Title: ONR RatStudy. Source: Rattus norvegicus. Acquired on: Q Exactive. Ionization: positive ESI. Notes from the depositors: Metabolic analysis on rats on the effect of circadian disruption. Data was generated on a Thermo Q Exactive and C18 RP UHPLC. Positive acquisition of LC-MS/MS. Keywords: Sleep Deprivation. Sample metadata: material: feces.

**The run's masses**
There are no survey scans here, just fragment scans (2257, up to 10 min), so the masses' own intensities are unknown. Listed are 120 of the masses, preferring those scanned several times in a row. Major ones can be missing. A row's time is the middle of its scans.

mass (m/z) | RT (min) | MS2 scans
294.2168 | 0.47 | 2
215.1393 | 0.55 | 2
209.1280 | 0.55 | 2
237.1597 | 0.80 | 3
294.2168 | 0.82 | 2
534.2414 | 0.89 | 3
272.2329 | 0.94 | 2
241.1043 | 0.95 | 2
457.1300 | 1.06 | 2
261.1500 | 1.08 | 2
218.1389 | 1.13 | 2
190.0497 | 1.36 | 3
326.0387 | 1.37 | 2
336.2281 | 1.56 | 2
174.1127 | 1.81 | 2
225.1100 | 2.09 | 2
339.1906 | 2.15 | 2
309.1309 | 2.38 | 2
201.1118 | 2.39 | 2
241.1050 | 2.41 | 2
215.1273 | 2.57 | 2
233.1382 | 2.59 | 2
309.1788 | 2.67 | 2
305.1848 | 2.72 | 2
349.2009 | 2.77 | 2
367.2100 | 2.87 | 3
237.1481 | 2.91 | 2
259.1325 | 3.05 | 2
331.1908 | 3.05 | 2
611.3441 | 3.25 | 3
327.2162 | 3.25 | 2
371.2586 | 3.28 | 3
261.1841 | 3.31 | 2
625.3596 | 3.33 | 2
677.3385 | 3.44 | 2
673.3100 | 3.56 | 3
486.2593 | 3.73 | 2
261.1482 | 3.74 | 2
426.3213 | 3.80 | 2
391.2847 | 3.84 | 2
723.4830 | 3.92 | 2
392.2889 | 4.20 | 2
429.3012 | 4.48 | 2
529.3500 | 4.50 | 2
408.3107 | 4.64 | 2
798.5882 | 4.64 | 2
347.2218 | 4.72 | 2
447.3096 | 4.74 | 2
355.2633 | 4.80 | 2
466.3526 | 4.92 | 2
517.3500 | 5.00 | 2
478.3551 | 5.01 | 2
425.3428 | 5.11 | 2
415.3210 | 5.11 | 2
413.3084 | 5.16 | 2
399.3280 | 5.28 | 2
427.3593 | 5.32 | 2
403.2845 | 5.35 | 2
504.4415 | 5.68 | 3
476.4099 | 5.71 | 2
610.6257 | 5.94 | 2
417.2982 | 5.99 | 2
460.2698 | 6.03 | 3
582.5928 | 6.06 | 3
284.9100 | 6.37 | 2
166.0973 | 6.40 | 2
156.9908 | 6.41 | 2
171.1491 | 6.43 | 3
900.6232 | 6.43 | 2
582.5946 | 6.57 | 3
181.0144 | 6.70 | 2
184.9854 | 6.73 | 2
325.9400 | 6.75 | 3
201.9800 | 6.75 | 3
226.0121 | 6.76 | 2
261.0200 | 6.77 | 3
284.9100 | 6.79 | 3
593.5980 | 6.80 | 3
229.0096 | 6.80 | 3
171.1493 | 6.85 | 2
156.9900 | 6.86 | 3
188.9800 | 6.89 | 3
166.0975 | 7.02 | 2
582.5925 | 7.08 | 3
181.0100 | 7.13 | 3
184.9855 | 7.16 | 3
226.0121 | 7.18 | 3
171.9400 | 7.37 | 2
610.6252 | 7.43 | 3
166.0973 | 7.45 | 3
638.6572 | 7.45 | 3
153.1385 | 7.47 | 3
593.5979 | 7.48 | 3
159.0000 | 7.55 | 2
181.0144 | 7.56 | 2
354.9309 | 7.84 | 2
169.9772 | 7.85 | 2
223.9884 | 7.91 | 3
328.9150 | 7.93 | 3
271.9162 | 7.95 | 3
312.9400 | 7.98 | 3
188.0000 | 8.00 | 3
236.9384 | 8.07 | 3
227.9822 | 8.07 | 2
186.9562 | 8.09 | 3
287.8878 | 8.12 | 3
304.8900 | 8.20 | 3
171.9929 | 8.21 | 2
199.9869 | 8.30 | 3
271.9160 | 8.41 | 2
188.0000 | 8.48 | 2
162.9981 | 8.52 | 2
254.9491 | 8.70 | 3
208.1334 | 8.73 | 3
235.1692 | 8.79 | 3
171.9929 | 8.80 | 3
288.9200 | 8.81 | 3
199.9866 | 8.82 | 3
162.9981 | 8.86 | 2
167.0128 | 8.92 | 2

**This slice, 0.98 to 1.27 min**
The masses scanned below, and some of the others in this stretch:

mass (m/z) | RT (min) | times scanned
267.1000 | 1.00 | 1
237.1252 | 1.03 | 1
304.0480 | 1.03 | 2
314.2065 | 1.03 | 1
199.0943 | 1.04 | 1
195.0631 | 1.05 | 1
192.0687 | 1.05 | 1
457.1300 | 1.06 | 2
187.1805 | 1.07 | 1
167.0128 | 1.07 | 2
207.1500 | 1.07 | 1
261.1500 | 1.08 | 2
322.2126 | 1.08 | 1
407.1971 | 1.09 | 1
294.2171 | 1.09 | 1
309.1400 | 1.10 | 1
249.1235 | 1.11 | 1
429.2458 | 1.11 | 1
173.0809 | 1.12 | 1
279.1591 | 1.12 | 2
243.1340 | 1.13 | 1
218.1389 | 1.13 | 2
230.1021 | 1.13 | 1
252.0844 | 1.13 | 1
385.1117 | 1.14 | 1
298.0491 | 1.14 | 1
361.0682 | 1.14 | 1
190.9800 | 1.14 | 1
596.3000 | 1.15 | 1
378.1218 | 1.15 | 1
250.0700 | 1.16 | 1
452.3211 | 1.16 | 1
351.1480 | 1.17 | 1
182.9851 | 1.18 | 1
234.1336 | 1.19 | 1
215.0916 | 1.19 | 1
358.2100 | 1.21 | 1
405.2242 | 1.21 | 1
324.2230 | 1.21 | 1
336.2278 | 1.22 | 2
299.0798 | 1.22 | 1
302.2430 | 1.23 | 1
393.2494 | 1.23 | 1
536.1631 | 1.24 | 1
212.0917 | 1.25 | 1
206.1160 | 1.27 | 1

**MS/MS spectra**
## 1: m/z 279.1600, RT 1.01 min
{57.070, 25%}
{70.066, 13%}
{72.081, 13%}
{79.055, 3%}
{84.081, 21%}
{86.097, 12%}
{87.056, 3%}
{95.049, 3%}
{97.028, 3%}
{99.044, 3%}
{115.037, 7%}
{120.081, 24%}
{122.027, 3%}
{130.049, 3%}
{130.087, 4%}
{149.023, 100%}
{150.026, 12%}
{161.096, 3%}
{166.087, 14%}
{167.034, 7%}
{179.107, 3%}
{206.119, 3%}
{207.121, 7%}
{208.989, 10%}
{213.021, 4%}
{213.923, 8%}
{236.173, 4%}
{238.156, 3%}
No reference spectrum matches. Formula: undetermined. Small ions: 120.081 C8H10N+, 86.097 C5H12N+, 84.081 C5H10N+, 72.081 C4H10N+, 70.066 C4H8N+, 57.070 C4H9+. Often a marker: 120.081 (phenylalanine immonium), 84.081 (lysine or pipecolate immonium); isomers are possible.

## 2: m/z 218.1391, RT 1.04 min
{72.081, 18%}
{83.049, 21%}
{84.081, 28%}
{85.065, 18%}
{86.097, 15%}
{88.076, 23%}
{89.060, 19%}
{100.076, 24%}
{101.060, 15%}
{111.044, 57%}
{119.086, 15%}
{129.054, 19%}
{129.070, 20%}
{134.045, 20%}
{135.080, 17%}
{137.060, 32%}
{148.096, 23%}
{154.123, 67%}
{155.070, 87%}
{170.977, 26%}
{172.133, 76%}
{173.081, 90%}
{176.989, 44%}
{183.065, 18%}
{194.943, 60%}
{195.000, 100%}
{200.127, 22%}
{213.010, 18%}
The ion is C10H20NO4+. Confidence 0.97.
Peak formulas, by exact mass:
72.081: C4H10N+
83.049: C5H7O+
84.081: C5H10N+
85.065: C5H9O+
86.097: C5H12N+
88.076: C4H10NO+
89.060: C4H9O2+
100.076: C5H10NO+
101.060: C5H9O2+
111.044: C6H7O2+
119.086: C9H11+
129.054: C6H9O3+
129.070: C10H9+
134.045: C4H8NO4+
135.080: C9H11O+
137.060: C8H9O2+
148.096: C6H14NO3+
154.123: C9H16NO+
155.070: C8H11O3+
172.133: C9H18NO2+
173.081: C8H13O4+
200.127: C10H18NO3+

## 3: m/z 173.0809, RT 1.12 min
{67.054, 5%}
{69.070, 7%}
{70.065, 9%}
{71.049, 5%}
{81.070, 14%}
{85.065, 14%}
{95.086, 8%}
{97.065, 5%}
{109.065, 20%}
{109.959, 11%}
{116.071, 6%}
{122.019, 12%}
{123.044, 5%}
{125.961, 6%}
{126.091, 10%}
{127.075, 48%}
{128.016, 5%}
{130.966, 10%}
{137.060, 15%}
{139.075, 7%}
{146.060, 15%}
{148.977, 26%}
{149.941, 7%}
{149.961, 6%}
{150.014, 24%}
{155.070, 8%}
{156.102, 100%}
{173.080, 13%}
Ion C8H13O4+, likely [M+H]+ of C8H12O4; structure open. Some main peaks are unassigned, so the spectrum may be mixed.

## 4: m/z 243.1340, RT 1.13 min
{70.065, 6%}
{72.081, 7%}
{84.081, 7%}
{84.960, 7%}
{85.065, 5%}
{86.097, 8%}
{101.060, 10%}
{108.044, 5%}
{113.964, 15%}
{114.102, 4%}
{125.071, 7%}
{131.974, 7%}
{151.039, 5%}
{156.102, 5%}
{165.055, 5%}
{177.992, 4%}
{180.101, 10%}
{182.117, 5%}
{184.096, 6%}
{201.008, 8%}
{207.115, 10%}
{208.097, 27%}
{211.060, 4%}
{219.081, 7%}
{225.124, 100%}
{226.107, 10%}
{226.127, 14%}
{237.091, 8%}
Ion C11H19N2O4+, likely [M+H]+ of C11H18N2O4; structure open. Confidence 0.85.
Possible structures for C11H18N2O4 [M+H]+ (probability):
Bicycloamid, CCCC1C(O)=NC2CCC(O)=NC2(O)C1O (26%)
6-amino-2-[(2S)-5-oxopyrrolidine-2-carbonyl]hexanoic acid, NCCCCC(C(=O)O)C(=O)C1CCC(=O)N1 (5%)
something else (69%)
Peak formulas, by exact mass:
70.065: C4H8N+
72.081: C4H10N+
84.081: C5H10N+
85.065: C5H9O+
86.097: C5H12N+
101.060: C5H9O2+
108.044: C6H6NO+
125.071: C6H9N2O+
151.039: C8H7O3+
156.102: C8H14NO2+
165.055: C9H9O3+
180.101: C10H14NO2+
182.117: C10H16NO2+
184.096: C9H14NO3+
208.097: C11H14NO3+
225.124: C11H17N2O3+
226.107: C11H16NO4+

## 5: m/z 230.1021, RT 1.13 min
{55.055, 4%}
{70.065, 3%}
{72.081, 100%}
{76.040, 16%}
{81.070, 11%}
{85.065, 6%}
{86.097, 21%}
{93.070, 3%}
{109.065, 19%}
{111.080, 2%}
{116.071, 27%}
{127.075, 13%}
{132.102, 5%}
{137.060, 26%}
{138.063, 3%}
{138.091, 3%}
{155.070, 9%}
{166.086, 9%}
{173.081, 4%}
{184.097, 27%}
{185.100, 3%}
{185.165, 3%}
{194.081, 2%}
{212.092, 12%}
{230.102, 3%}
Tentatively the lipid FA 8:2;O2 amide of glycine (C10H15NO5, [M+H]+). Confidence 0.62.
Peak formulas, by exact mass:
72.081: C4H10N+
76.040: C2H6NO2+
81.070: C6H9+
85.065: C5H9O+
86.097: C5H12N+
109.065: C7H9O+
116.071: C5H10NO2+
127.075: C7H11O2+
132.102: C6H14NO2+
137.060: C8H9O2+
155.070: C8H11O3+
166.086: C9H12NO2+
184.097: C9H14NO3+
212.092: C10H14NO4+
230.102: C10H16NO5+ precursor

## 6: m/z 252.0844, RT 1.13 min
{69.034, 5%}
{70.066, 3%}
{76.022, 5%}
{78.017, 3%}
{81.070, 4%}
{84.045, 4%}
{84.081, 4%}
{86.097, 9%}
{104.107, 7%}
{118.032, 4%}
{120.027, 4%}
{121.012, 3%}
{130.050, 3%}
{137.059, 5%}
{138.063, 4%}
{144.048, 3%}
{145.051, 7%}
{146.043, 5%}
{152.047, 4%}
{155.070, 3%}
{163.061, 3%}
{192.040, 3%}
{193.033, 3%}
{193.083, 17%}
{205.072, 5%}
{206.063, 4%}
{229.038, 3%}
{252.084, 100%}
Elutes with scan 5, and the two masses fit one molecule, C10H15NO5, as [M+H]+ there and [M+Na]+ here. So this ion is probably C10H15NNaO5+.
Peak formulas, by exact mass:
69.034: C4H5O+
70.066: C4H8N+
81.070: C6H9+
84.045: C4H6NO+
84.081: C5H10N+
86.097: C5H12N+
130.050: C5H8NO3+
137.059: C8H9O2+
145.051: C9H7NO+•
146.043: C3H9NNaO4+
155.070: C8H11O3+
163.061: C6H11O5+
192.040: C8H9NaO4+•
193.083: C9H14NaO3+
205.072: C9H12NNaO3+•
252.084: C10H15NNaO5+ precursor

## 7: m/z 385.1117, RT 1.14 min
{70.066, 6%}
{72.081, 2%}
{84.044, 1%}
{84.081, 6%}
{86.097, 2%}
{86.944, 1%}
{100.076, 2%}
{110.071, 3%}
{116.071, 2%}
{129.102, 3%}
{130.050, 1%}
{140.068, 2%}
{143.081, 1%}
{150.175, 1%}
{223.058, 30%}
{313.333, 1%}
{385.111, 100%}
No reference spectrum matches. Tentative formulas, best first: C11H22N4O9P+ 0.25. Mass differences fit C6H10O5 to 223.058. Small ions: 116.071 C5H10NO2+, 86.097 C5H12N+, 84.081 C5H10N+, 72.081 C4H10N+, 70.066 C4H8N+. Often a marker: 84.081 (lysine or pipecolate immonium), 70.066 (proline immonium); isomers are possible.

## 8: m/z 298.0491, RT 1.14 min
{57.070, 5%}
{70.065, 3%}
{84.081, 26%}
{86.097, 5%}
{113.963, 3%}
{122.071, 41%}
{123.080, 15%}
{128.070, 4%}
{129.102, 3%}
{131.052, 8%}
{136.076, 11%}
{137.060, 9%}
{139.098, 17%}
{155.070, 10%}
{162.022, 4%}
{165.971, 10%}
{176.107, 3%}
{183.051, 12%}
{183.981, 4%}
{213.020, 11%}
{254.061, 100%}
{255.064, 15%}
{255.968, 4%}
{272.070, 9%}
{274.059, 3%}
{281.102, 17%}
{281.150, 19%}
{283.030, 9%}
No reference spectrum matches. Tentative formulas, best first: C11H12N3O5S+ 0.25. Mass differences fit CO2 to 254.061. Small ions: 86.097 C5H12N+, 84.081 C5H10N+. Often a marker: 84.081 (lysine or pipecolate immonium); isomers are possible.

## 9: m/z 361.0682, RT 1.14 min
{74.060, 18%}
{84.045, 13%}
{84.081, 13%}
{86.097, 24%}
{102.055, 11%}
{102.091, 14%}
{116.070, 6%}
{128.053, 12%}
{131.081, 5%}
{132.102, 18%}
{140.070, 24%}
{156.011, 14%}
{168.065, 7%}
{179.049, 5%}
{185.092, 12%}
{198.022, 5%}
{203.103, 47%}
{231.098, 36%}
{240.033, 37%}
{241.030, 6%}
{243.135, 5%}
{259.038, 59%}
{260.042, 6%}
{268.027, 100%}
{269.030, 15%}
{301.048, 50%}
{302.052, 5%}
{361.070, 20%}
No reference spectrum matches. Tentative formulas, best first: C13H17N2O8S+ 0.14. Mass differences fit C2H4O2 to 301.048. Small ions: 131.081 C5H11N2O2+, 116.070 C5H10NO2+, 102.055 C4H8NO2+, 86.097 C5H12N+, 84.081 C5H10N+, 84.045 C4H6NO+, 74.060 C3H8NO+. Often a marker: 86.097 (leucine or isoleucine immonium); isomers are possible.

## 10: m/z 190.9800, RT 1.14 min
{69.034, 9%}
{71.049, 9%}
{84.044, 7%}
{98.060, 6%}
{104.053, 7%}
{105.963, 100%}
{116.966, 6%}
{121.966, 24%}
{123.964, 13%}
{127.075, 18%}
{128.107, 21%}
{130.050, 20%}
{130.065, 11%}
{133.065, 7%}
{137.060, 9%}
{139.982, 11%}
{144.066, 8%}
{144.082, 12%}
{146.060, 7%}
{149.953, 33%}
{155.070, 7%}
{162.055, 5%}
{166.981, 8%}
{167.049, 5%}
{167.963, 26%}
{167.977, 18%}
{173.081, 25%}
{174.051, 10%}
Reads as inorganic or metal-containing ion. A better scan would help confirm this. Confidence 0.78.

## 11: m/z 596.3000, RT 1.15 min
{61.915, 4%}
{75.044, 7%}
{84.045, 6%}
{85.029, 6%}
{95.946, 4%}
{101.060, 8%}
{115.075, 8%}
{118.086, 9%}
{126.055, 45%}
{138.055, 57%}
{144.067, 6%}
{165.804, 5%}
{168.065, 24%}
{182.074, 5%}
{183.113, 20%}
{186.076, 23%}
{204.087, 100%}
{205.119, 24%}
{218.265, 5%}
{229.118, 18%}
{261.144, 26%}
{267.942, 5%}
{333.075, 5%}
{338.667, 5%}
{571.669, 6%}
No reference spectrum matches. Formula: undetermined. Small ions: 118.086 C5H12NO2+, 85.029 C4H5O2+, 84.045 C4H6NO+, 75.044 C3H7O2+.

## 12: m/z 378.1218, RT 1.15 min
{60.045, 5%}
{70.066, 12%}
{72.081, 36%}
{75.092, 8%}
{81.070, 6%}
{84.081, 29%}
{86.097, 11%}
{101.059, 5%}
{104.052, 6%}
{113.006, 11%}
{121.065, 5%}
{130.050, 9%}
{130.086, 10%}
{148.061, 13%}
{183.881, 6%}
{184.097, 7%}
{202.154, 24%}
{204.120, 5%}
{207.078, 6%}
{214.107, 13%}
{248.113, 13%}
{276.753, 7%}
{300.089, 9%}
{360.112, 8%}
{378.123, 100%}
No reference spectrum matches. Formula: undetermined. Mass differences fit H2O to 360.112. Small ions: 130.050 C5H8NO3+, 86.097 C5H12N+, 84.081 C5H10N+, 81.070 C6H9+, 75.092 C3H11N2+, 72.081 C4H10N+, 70.066 C4H8N+, 60.045 C2H6NO+. Often a marker: 86.097 (leucine or isoleucine immonium), 84.081 (lysine or pipecolate immonium), 70.066 (proline immonium); isomers are possible.

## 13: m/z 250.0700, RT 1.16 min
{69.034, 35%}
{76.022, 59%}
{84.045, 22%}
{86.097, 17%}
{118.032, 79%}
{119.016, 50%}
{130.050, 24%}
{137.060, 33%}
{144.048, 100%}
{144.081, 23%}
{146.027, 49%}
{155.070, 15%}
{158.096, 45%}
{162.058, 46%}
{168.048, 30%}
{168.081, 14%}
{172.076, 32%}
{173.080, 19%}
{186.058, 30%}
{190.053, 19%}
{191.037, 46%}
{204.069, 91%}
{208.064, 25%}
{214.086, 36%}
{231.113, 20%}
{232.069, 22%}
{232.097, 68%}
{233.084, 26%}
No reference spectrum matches. Formula: undetermined. Small ions: 144.081 C10H10N+, 130.050 C5H8NO3+, 84.045 C4H6NO+, 69.034 C4H5O+. Often a marker: 84.045 (glutamate or glutamine fragment); isomers are possible.

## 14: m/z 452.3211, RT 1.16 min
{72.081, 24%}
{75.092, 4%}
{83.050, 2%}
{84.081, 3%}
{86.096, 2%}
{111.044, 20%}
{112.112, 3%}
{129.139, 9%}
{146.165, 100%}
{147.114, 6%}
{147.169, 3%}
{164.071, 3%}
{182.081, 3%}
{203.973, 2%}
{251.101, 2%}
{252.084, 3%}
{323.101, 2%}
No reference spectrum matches. Formula: undetermined. Small ions: 146.165 C7H20N3+, 129.139 C7H17N2+, 72.081 C4H10N+.

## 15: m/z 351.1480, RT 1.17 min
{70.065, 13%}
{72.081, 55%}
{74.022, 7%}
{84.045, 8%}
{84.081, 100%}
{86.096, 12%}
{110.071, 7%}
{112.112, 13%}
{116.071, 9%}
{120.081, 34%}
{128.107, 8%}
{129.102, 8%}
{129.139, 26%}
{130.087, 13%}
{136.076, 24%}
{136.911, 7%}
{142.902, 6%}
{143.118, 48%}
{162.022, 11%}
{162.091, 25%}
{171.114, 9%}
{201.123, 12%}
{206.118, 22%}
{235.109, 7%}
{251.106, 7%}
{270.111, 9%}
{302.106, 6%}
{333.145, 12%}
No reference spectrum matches. Tentative formulas, best first: C16H23N4O3S+ 0.14. Small ions: 130.087 C6H12NO2+, 129.139 C7H17N2+, 120.081 C8H10N+, 116.071 C5H10NO2+, 112.112 C7H14N+, 110.071 C5H8N3+, 86.096 C5H12N+, 84.081 C5H10N+, 84.045 C4H6NO+, 72.081 C4H10N+, 70.065 C4H8N+. Often a marker: 120.081 (phenylalanine immonium), 84.081 (lysine or pipecolate immonium); isomers are possible.

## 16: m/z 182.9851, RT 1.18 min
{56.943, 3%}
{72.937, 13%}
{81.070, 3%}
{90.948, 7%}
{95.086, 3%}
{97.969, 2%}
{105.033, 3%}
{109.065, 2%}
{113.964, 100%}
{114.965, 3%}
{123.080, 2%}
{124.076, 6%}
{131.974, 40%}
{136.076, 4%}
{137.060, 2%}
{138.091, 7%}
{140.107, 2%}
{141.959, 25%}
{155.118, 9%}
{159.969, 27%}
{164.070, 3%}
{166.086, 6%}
Reads as inorganic or metal-containing ion. Confidence 0.80.

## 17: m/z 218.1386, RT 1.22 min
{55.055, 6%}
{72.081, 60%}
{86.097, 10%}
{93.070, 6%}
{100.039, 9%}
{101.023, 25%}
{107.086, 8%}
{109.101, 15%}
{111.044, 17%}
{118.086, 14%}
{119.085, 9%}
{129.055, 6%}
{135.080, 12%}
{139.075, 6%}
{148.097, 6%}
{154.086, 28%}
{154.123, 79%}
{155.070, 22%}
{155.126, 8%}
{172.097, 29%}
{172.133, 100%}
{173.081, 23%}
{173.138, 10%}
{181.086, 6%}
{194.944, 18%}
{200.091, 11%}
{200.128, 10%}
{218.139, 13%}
The ion is C10H20NO4+. Confidence 1.00. Likely class: Carboxylic acids and derivatives.
Peak formulas, by exact mass:
55.055: C4H7+
72.081: C4H10N+
86.097: C5H12N+
93.070: C7H9+
100.039: C4H6NO2+
101.023: C4H5O3+
107.086: C8H11+
109.101: C8H13+
111.044: C6H7O2+
118.086: C5H12NO2+
119.085: C9H11+
129.055: C6H9O3+
135.080: C9H11O+
139.075: C8H11O2+
148.097: C6H14NO3+
154.086: C8H12NO2+
154.123: C9H16NO+
155.070: C8H11O3+
172.097: C8H14NO3+
172.133: C9H18NO2+
173.081: C8H13O4+
200.128: C10H18NO3+
218.139: C10H20NO4+ precursor

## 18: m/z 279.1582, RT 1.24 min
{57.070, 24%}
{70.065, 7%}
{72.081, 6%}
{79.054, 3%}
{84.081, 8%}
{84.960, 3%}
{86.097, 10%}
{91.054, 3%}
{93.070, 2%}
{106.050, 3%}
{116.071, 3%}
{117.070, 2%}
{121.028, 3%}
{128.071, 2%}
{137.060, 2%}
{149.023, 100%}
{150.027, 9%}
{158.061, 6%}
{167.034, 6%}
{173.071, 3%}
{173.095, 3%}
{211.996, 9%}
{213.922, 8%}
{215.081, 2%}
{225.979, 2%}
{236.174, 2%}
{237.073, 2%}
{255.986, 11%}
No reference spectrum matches. Formula: undetermined. Small ions: 86.097 C5H12N+, 84.081 C5H10N+, 72.081 C4H10N+, 70.065 C4H8N+, 57.070 C4H9+.

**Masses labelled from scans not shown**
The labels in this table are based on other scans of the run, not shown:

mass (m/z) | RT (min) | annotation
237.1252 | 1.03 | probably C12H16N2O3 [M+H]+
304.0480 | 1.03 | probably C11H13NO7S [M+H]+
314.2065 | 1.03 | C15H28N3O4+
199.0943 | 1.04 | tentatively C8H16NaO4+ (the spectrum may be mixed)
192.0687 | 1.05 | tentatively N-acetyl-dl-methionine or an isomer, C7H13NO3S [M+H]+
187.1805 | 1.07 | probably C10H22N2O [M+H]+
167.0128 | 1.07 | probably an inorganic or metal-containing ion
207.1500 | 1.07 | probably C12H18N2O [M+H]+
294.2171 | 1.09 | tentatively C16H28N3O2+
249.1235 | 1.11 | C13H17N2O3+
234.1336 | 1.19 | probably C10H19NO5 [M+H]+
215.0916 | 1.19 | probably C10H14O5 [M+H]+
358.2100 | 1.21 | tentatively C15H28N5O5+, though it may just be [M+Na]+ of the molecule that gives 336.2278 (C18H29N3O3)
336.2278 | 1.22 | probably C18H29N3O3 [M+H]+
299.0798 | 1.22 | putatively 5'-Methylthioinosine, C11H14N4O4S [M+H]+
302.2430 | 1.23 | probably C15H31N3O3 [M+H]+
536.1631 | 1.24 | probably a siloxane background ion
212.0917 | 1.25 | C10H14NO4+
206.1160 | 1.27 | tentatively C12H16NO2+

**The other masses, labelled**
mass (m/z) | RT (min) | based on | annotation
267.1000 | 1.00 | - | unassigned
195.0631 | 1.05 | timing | probably [M+Na]+ of the molecule that gives 173.0809 (C8H12O4)
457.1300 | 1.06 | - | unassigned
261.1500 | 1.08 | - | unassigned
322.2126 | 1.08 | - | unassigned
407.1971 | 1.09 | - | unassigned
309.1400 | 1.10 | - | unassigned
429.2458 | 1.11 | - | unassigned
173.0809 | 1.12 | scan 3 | probably C8H12O4 [M+H]+ (the spectrum may be mixed)
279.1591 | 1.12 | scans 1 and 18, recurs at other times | unassigned (perhaps background, or a peak's tail)
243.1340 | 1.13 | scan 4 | probably C11H18N2O4 [M+H]+
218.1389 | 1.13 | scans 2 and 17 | C10H20NO4+
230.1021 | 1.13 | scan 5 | tentatively FA 8:2;O2 amide of glycine, C10H15NO5 [M+H]+
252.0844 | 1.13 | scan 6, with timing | probably [M+Na]+ of the molecule that gives 230.1021 (tentatively FA 8:2;O2 amide of glycine)
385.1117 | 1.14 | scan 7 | unassigned
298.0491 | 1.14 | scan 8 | unassigned
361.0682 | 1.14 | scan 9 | unassigned
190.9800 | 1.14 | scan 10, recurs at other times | probably an inorganic or metal-containing ion (perhaps background, or a peak's tail)
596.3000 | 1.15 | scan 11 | unassigned
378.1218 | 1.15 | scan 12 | unassigned
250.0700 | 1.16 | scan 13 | unassigned
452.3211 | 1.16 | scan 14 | unassigned
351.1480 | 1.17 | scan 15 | unassigned
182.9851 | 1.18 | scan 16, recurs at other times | probably an inorganic or metal-containing ion (perhaps background, or a peak's tail)
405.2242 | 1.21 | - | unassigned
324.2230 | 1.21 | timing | probably [M+Na]+ of the molecule that gives 302.2430 (C15H31N3O3)
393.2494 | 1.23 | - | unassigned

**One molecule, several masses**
- At 1.12 min, 2 masses probably come from one molecule, C8H12O4: 173.0809 [M+H]+ and 195.0631 [M+Na]+.
- At 1.13 min, 2 masses probably come from one molecule, tentatively FA 8:2;O2 amide of glycine (C10H15NO5): 230.1021 [M+H]+ and 252.0844 [M+Na]+.
- At 1.23 min, 2 masses probably come from one molecule, C15H31N3O3: 302.2430 [M+H]+ and 324.2230 [M+Na]+.